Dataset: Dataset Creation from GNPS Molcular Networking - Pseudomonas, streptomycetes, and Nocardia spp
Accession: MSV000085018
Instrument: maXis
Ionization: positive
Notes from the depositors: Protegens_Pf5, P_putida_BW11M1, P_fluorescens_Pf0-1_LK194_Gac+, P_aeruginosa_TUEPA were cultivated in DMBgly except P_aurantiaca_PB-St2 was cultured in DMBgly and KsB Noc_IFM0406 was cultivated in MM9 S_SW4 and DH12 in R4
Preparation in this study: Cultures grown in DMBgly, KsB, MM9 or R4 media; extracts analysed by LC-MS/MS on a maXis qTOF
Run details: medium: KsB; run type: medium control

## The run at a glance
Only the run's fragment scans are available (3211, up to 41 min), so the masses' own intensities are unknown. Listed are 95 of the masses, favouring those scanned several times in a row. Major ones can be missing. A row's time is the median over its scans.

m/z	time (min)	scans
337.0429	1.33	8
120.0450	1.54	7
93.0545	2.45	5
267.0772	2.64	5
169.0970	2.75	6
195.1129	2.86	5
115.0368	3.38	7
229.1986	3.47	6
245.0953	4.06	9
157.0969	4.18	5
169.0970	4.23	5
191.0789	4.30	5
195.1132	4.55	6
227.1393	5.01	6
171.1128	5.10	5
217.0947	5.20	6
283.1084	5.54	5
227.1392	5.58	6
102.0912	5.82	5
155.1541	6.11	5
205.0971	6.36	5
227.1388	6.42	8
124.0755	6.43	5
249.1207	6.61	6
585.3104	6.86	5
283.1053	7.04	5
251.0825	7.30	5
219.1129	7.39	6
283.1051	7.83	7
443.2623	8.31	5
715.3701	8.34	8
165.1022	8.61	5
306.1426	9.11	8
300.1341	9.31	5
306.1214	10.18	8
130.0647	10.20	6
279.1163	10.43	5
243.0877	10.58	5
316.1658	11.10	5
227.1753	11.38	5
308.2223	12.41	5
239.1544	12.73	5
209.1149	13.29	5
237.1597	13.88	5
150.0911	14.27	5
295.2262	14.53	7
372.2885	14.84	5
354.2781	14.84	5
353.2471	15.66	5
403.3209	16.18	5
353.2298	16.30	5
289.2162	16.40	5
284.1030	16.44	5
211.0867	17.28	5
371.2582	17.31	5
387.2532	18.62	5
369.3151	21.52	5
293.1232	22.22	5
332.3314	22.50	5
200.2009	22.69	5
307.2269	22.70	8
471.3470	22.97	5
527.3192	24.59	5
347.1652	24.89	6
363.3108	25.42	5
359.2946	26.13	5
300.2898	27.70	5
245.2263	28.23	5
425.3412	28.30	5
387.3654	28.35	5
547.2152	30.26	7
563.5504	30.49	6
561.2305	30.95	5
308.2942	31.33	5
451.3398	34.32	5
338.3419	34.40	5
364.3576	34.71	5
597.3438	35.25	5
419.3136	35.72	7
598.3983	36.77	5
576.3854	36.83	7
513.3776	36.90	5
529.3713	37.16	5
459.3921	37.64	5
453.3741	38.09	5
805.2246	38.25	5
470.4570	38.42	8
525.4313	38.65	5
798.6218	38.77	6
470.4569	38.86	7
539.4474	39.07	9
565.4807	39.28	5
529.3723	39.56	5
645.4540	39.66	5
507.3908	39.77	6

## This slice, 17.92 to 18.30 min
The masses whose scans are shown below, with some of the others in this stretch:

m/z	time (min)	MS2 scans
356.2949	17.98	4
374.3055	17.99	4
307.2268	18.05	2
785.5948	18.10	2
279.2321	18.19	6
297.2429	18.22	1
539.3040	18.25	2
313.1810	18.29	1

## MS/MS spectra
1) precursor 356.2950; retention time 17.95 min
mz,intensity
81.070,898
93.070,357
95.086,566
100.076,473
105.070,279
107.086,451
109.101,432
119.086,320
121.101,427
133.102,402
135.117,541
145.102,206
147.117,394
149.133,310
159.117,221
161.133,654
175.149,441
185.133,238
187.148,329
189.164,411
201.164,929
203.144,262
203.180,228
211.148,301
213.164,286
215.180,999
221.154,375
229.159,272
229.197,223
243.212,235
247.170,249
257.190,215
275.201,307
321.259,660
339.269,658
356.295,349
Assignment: Composition C24H38NO+; not identified further. Class: Steroids and steroid derivatives.
Peak assignments:
356.295 = C24H38NO+ (precursor)
339.269 = C24H35O+
321.259 = C24H33+
257.190 = C18H25O+
243.212 = C18H27+
229.159 = C16H21O+
215.180 = C16H23+
213.164 = C16H21+
211.148 = C16H19+
203.180 = C15H23+
203.144 = C14H19O+
201.164 = C15H21+
189.164 = C14H21+
187.148 = C14H19+
185.133 = C14H17+
175.149 = C13H19+
161.133 = C12H17+
159.117 = C12H15+
149.133 = C11H17+
147.117 = C11H15+
145.102 = C11H13+
135.117 = C10H15+
133.102 = C10H13+
121.101 = C9H13+
119.086 = C9H11+
109.101 = C8H13+
107.086 = C8H11+
105.070 = C8H9+
100.076 = C5H10NO+
95.086 = C7H11+
93.070 = C7H9+
81.070 = C6H9+

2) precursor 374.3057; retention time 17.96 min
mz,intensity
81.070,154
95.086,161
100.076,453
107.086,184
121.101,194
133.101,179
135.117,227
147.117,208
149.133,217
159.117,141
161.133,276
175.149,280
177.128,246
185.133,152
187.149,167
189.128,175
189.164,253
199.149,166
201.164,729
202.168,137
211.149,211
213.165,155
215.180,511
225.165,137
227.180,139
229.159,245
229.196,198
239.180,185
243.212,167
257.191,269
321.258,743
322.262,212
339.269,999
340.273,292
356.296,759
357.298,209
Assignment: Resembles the [M+H-H2O]+ spectrum of glycodeoxycholic acid (CC(CCC(=O)NCC(=O)O)C1CCC2C3CCC4CC(O)CCC4(C)C3CC(O)C12C, m/z 432.3108); the precursor differs by -C2H2O2. Ion formula C24H40NO2+. Treat the relationship as a lead only.
Peak assignments:
356.296 = C24H38NO+
339.269 = C24H35O+
321.258 = C24H33+
257.191 = C18H25O+
243.212 = C18H27+
229.196 = C17H25+
229.159 = C16H21O+
227.180 = C17H23+
215.180 = C16H23+
213.165 = C16H21+
201.164 = C15H21+
199.149 = C15H19+
189.164 = C14H21+
189.128 = C13H17O+
187.149 = C14H19+
185.133 = C14H17+
177.128 = C12H17O+
175.149 = C13H19+
161.133 = C12H17+
159.117 = C12H15+
149.133 = C11H17+
147.117 = C11H15+
135.117 = C10H15+
133.101 = C10H13+
121.101 = C9H13+
107.086 = C8H11+
100.076 = C5H10NO+

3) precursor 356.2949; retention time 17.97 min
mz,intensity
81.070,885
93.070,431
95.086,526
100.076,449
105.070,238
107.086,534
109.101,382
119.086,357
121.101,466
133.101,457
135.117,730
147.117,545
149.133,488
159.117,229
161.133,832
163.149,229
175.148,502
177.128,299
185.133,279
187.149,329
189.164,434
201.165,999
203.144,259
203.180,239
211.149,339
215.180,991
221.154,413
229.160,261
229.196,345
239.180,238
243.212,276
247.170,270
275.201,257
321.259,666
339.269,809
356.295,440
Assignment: Composition C24H38NO+; not identified further. Class: Steroids and steroid derivatives.
Peak assignments:
356.295 = C24H38NO+ (precursor)
339.269 = C24H35O+
321.259 = C24H33+
243.212 = C18H27+
239.180 = C18H23+
229.196 = C17H25+
229.160 = C16H21O+
215.180 = C16H23+
211.149 = C16H19+
203.180 = C15H23+
203.144 = C14H19O+
201.165 = C15H21+
189.164 = C14H21+
187.149 = C14H19+
185.133 = C14H17+
177.128 = C12H17O+
175.148 = C13H19+
163.149 = C12H19+
161.133 = C12H17+
159.117 = C12H15+
149.133 = C11H17+
147.117 = C11H15+
135.117 = C10H15+
133.101 = C10H13+
121.101 = C9H13+
119.086 = C9H11+
109.101 = C8H13+
107.086 = C8H11+
105.070 = C8H9+
100.076 = C5H10NO+
95.086 = C7H11+
93.070 = C7H9+
81.070 = C6H9+

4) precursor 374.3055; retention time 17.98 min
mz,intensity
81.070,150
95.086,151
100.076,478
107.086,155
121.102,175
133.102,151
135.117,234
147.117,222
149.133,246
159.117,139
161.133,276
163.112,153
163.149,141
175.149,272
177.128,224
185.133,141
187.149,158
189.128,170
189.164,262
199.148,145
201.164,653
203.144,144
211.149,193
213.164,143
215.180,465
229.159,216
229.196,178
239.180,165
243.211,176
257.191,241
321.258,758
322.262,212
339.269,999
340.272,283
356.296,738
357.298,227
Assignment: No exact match. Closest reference: glycodeoxycholic acid, CC(CCC(=O)NCC(=O)O)C1CCC2C3CCC4CC(O)CCC4(C)C3CC(O)C12C ([M+H-H2O]+ 432.3108), shifted by -58.0055 (-C2H2O2). Ion formula C24H40NO2+. The formula is firmer than the structure.
Peak assignments:
356.296 = C24H38NO+
339.269 = C24H35O+
321.258 = C24H33+
257.191 = C18H25O+
243.211 = C18H27+
229.196 = C17H25+
229.159 = C16H21O+
215.180 = C16H23+
213.164 = C16H21+
203.144 = C14H19O+
201.164 = C15H21+
199.148 = C15H19+
189.164 = C14H21+
189.128 = C13H17O+
187.149 = C14H19+
185.133 = C14H17+
177.128 = C12H17O+
175.149 = C13H19+
161.133 = C12H17+
159.117 = C12H15+
149.133 = C11H17+
147.117 = C11H15+
135.117 = C10H15+
133.102 = C10H13+
121.102 = C9H13+
107.086 = C8H11+
100.076 = C5H10NO+

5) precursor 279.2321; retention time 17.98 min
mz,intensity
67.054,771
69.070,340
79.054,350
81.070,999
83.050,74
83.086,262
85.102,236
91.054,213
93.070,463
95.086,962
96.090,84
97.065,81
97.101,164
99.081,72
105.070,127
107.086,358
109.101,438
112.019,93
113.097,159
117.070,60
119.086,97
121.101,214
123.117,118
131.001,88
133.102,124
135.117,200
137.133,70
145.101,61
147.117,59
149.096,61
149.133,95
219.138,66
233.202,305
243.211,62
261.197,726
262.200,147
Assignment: Composition C18H31O2+; not identified further. Class: Fatty Acyls.
Peak assignments:
243.211 = C18H27+
149.133 = C11H17+
149.096 = C10H13O+
147.117 = C11H15+
145.101 = C11H13+
137.133 = C10H17+
135.117 = C10H15+
133.102 = C10H13+
123.117 = C9H15+
121.101 = C9H13+
119.086 = C9H11+
117.070 = C9H9+
113.097 = C7H13O+
109.101 = C8H13+
107.086 = C8H11+
105.070 = C8H9+
99.081 = C6H11O+
97.101 = C7H13+
97.065 = C6H9O+
95.086 = C7H11+
93.070 = C7H9+
91.054 = C7H7+
85.102 = C6H13+
83.086 = C6H11+
83.050 = C5H7O+
81.070 = C6H9+
79.054 = C6H7+
69.070 = C5H9+
67.054 = C5H7+

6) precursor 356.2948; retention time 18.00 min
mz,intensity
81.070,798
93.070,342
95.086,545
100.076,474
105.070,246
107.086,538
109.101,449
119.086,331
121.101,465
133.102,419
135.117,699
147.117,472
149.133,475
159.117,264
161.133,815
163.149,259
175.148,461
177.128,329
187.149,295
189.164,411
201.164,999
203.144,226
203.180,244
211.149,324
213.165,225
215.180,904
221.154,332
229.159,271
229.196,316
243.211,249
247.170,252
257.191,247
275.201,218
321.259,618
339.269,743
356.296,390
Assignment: Composition C24H38NO+; not identified further. Class: Steroids and steroid derivatives.
Peak assignments:
356.296 = C24H38NO+ (precursor)
339.269 = C24H35O+
321.259 = C24H33+
257.191 = C18H25O+
243.211 = C18H27+
229.196 = C17H25+
229.159 = C16H21O+
215.180 = C16H23+
213.165 = C16H21+
211.149 = C16H19+
203.180 = C15H23+
203.144 = C14H19O+
201.164 = C15H21+
189.164 = C14H21+
187.149 = C14H19+
177.128 = C12H17O+
175.148 = C13H19+
163.149 = C12H19+
161.133 = C12H17+
159.117 = C12H15+
149.133 = C11H17+
147.117 = C11H15+
135.117 = C10H15+
133.102 = C10H13+
121.101 = C9H13+
119.086 = C9H11+
109.101 = C8H13+
107.086 = C8H11+
105.070 = C8H9+
100.076 = C5H10NO+
95.086 = C7H11+
93.070 = C7H9+
81.070 = C6H9+

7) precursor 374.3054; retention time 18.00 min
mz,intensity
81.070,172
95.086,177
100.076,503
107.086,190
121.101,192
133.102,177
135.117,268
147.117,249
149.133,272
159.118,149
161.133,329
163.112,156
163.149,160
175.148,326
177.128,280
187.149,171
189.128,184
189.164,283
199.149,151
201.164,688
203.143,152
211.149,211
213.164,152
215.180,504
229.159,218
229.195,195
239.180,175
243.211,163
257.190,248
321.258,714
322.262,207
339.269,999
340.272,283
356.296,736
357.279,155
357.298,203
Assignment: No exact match. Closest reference: glycodeoxycholic acid, CC(CCC(=O)NCC(=O)O)C1CCC2C3CCC4CC(O)CCC4(C)C3CC(O)C12C ([M+H-H2O]+ 432.3108), shifted by -58.0055 (-C2H2O2). That gives C24H40NO2+. The formula is firmer than the structure.
Peak assignments:
356.296 = C24H38NO+
339.269 = C24H35O+
321.258 = C24H33+
257.190 = C18H25O+
243.211 = C18H27+
229.195 = C17H25+
229.159 = C16H21O+
215.180 = C16H23+
213.164 = C16H21+
203.143 = C14H19O+
201.164 = C15H21+
199.149 = C15H19+
189.164 = C14H21+
189.128 = C13H17O+
187.149 = C14H19+
177.128 = C12H17O+
175.148 = C13H19+
161.133 = C12H17+
159.118 = C12H15+
149.133 = C11H17+
147.117 = C11H15+
135.117 = C10H15+
133.102 = C10H13+
121.101 = C9H13+
107.086 = C8H11+
100.076 = C5H10NO+

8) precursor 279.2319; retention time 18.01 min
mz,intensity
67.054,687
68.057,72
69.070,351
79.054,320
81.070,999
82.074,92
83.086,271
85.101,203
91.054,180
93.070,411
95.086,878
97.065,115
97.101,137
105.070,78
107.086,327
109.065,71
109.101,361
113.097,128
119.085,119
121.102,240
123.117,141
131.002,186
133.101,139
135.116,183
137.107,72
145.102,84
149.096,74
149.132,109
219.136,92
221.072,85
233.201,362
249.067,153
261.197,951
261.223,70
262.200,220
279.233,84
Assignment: Composition C18H31O2+; not identified further.
Peak assignments:
279.233 = C18H31O2+ (precursor)
261.223 = C18H29O+
149.132 = C11H17+
149.096 = C10H13O+
145.102 = C11H13+
135.116 = C10H15+
133.101 = C10H13+
123.117 = C9H15+
121.102 = C9H13+
119.085 = C9H11+
113.097 = C7H13O+
109.101 = C8H13+
109.065 = C7H9O+
107.086 = C8H11+
105.070 = C8H9+
97.101 = C7H13+
97.065 = C6H9O+
95.086 = C7H11+
93.070 = C7H9+
91.054 = C7H7+
85.101 = C6H13+
83.086 = C6H11+
81.070 = C6H9+
79.054 = C6H7+
69.070 = C5H9+
67.054 = C5H7+

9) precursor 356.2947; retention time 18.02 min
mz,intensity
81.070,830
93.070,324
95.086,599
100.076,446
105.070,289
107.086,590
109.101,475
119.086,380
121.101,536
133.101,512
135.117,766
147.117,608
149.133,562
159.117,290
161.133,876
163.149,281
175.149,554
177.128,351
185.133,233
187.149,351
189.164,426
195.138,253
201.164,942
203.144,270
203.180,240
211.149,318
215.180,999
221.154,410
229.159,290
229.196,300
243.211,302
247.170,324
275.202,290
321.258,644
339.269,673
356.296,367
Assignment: Composition C24H38NO+; not identified further. Class: Steroids and steroid derivatives.
Peak assignments:
356.296 = C24H38NO+ (precursor)
339.269 = C24H35O+
321.258 = C24H33+
243.211 = C18H27+
229.196 = C17H25+
229.159 = C16H21O+
215.180 = C16H23+
211.149 = C16H19+
203.180 = C15H23+
203.144 = C14H19O+
201.164 = C15H21+
189.164 = C14H21+
187.149 = C14H19+
185.133 = C14H17+
177.128 = C12H17O+
175.149 = C13H19+
163.149 = C12H19+
161.133 = C12H17+
159.117 = C12H15+
149.133 = C11H17+
147.117 = C11H15+
135.117 = C10H15+
133.101 = C10H13+
121.101 = C9H13+
119.086 = C9H11+
109.101 = C8H13+
107.086 = C8H11+
105.070 = C8H9+
100.076 = C5H10NO+
95.086 = C7H11+
93.070 = C7H9+
81.070 = C6H9+

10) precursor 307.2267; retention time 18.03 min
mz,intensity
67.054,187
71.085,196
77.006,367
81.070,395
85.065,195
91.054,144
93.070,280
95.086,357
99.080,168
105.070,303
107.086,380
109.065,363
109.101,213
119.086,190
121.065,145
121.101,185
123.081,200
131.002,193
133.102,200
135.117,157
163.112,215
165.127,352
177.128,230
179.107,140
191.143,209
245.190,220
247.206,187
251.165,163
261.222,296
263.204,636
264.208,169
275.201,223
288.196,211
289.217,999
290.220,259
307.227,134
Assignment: Ion C19H31O3+, likely [M+H]+ of C19H30O3; structure open.
Peak assignments:
307.227 = C19H31O3+ (precursor)
289.217 = C19H29O2+
275.201 = C18H27O2+
261.222 = C18H29O+
251.165 = C15H23O3+
247.206 = C17H27O+
245.190 = C17H25O+
191.143 = C13H19O+
179.107 = C11H15O2+
177.128 = C12H17O+
165.127 = C11H17O+
163.112 = C11H15O+
135.117 = C10H15+
133.102 = C10H13+
123.081 = C8H11O+
121.101 = C9H13+
121.065 = C8H9O+
119.086 = C9H11+
109.101 = C8H13+
109.065 = C7H9O+
107.086 = C8H11+
105.070 = C8H9+
99.080 = C6H11O+
95.086 = C7H11+
93.070 = C7H9+
91.054 = C7H7+
85.065 = C5H9O+
81.070 = C6H9+
71.085 = C5H11+
67.054 = C5H7+

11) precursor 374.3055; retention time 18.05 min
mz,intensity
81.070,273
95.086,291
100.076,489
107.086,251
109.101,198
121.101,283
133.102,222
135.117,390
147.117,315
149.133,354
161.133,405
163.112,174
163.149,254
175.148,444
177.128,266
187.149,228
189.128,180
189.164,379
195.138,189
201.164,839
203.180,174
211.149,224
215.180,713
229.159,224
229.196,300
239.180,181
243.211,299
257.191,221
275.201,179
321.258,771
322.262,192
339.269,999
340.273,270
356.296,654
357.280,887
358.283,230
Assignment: Ion formula probably C24H40NO2+.
Peak assignments:
357.280 = C24H37O2+
356.296 = C24H38NO+
339.269 = C24H35O+
321.258 = C24H33+
275.201 = C18H27O2+
257.191 = C18H25O+
243.211 = C18H27+
229.196 = C17H25+
229.159 = C16H21O+
215.180 = C16H23+
203.180 = C15H23+
201.164 = C15H21+
195.138 = C12H19O2+
189.164 = C14H21+
189.128 = C13H17O+
187.149 = C14H19+
177.128 = C12H17O+
175.148 = C13H19+
163.149 = C12H19+
163.112 = C11H15O+
161.133 = C12H17+
149.133 = C11H17+
147.117 = C11H15+
135.117 = C10H15+
133.102 = C10H13+
121.101 = C9H13+
109.101 = C8H13+
107.086 = C8H11+
100.076 = C5H10NO+
95.086 = C7H11+
81.070 = C6H9+

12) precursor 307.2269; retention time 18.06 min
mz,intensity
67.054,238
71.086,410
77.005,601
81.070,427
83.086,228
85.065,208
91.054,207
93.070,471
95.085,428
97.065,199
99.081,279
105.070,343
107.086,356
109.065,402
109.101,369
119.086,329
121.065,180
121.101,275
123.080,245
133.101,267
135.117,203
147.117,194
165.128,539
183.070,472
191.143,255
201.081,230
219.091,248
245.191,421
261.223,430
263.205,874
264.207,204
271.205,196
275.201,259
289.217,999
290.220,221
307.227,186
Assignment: Composition C19H31O3+; not identified further.
Peak assignments:
307.227 = C19H31O3+ (precursor)
289.217 = C19H29O2+
275.201 = C18H27O2+
271.205 = C19H27O+
261.223 = C18H29O+
245.191 = C17H25O+
191.143 = C13H19O+
165.128 = C11H17O+
147.117 = C11H15+
135.117 = C10H15+
133.101 = C10H13+
123.080 = C8H11O+
121.101 = C9H13+
121.065 = C8H9O+
119.086 = C9H11+
109.101 = C8H13+
109.065 = C7H9O+
107.086 = C8H11+
105.070 = C8H9+
99.081 = C6H11O+
97.065 = C6H9O+
95.085 = C7H11+
93.070 = C7H9+
91.054 = C7H7+
85.065 = C5H9O+
83.086 = C6H11+
81.070 = C6H9+
71.086 = C5H11+
67.054 = C5H7+

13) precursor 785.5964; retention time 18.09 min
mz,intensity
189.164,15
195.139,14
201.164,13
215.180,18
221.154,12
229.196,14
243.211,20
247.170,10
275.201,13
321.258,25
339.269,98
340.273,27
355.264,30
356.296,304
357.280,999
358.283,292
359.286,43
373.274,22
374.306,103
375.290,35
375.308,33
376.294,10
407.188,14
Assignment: Composition C48H81O8+; not identified further. Class: Steroids and steroid derivatives.
Peak assignments:
357.280 = C24H37O2+
339.269 = C24H35O+

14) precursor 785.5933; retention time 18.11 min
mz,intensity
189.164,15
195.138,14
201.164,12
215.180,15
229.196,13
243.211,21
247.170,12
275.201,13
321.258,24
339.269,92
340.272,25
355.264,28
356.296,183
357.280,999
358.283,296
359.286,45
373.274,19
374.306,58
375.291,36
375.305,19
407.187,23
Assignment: Composition C48H81O8+; not identified further. Class: Steroids and steroid derivatives.
Peak assignments:
357.280 = C24H37O2+
339.269 = C24H35O+

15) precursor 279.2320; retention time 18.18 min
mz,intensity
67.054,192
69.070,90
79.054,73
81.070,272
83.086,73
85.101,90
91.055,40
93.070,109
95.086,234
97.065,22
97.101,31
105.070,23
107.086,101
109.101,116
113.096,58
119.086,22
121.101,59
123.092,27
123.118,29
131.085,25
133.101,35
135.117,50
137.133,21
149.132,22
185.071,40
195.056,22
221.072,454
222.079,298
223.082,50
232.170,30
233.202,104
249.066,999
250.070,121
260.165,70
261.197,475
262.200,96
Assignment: Composition C18H31O2+; not identified further. Much of the strong signal is not assigned to this ion.

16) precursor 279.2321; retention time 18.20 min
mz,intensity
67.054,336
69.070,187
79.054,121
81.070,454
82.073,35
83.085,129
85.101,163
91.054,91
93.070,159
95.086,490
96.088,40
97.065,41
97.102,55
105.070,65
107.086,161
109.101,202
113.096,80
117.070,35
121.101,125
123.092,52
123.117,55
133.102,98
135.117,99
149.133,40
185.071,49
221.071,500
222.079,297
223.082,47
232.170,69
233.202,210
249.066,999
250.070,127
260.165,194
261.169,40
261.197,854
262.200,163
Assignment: Composition C18H31O2+; not identified further. Much of the strong signal is not assigned to this ion.

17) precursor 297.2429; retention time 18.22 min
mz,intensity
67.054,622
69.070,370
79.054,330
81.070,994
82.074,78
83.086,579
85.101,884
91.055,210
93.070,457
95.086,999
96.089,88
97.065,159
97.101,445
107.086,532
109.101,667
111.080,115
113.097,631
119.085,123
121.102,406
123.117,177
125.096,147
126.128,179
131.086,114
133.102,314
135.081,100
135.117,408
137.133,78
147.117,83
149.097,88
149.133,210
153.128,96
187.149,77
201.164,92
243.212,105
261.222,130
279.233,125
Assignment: A weak lead: FA 18:1;O2, C18H34O4, [M+H-H2O]+.
Peak assignments:
279.233 = C18H31O2+
261.222 = C18H29O+
243.212 = C18H27+
201.164 = C15H21+
153.128 = C10H17O+
149.133 = C11H17+
149.097 = C10H13O+
147.117 = C11H15+
137.133 = C10H17+
135.117 = C10H15+
135.081 = C9H11O+
133.102 = C10H13+
131.086 = C10H11+
125.096 = C8H13O+
123.117 = C9H15+
121.102 = C9H13+
119.085 = C9H11+
113.097 = C7H13O+
111.080 = C7H11O+
109.101 = C8H13+
107.086 = C8H11+
97.101 = C7H13+
97.065 = C6H9O+
95.086 = C7H11+
93.070 = C7H9+
91.055 = C7H7+
85.101 = C6H13+
83.086 = C6H11+
81.070 = C6H9+
79.054 = C6H7+
69.070 = C5H9+
67.054 = C5H7+

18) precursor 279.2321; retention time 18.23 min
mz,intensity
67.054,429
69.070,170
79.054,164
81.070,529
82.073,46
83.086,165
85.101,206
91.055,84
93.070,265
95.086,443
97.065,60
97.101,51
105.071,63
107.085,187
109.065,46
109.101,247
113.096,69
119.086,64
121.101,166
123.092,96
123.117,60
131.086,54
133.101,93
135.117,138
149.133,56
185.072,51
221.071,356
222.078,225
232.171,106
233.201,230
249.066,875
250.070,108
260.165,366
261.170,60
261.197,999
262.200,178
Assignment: Composition C18H31O2+; not identified further. Much of the strong signal is not assigned to this ion.

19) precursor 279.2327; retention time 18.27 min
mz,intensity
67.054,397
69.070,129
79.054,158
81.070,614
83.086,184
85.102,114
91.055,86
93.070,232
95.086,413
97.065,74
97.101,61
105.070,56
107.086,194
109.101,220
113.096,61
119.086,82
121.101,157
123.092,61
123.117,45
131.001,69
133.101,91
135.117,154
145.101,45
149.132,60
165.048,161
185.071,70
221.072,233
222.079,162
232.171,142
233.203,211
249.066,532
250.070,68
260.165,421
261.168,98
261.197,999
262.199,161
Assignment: Composition C18H31O2+; not identified further.

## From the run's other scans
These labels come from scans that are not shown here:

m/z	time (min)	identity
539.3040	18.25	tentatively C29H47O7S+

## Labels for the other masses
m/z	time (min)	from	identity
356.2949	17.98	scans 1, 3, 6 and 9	C24H38NO+
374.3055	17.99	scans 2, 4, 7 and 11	C24H40NO2+
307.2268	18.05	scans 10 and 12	probably C19H30O3 [M+H]+
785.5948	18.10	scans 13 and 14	C48H81O8+
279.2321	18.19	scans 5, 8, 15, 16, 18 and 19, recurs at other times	C18H31O2+ (perhaps background, or a peak's tail)
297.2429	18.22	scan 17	tentatively FA 18:1;O2, C18H34O4 [M+H-H2O]+
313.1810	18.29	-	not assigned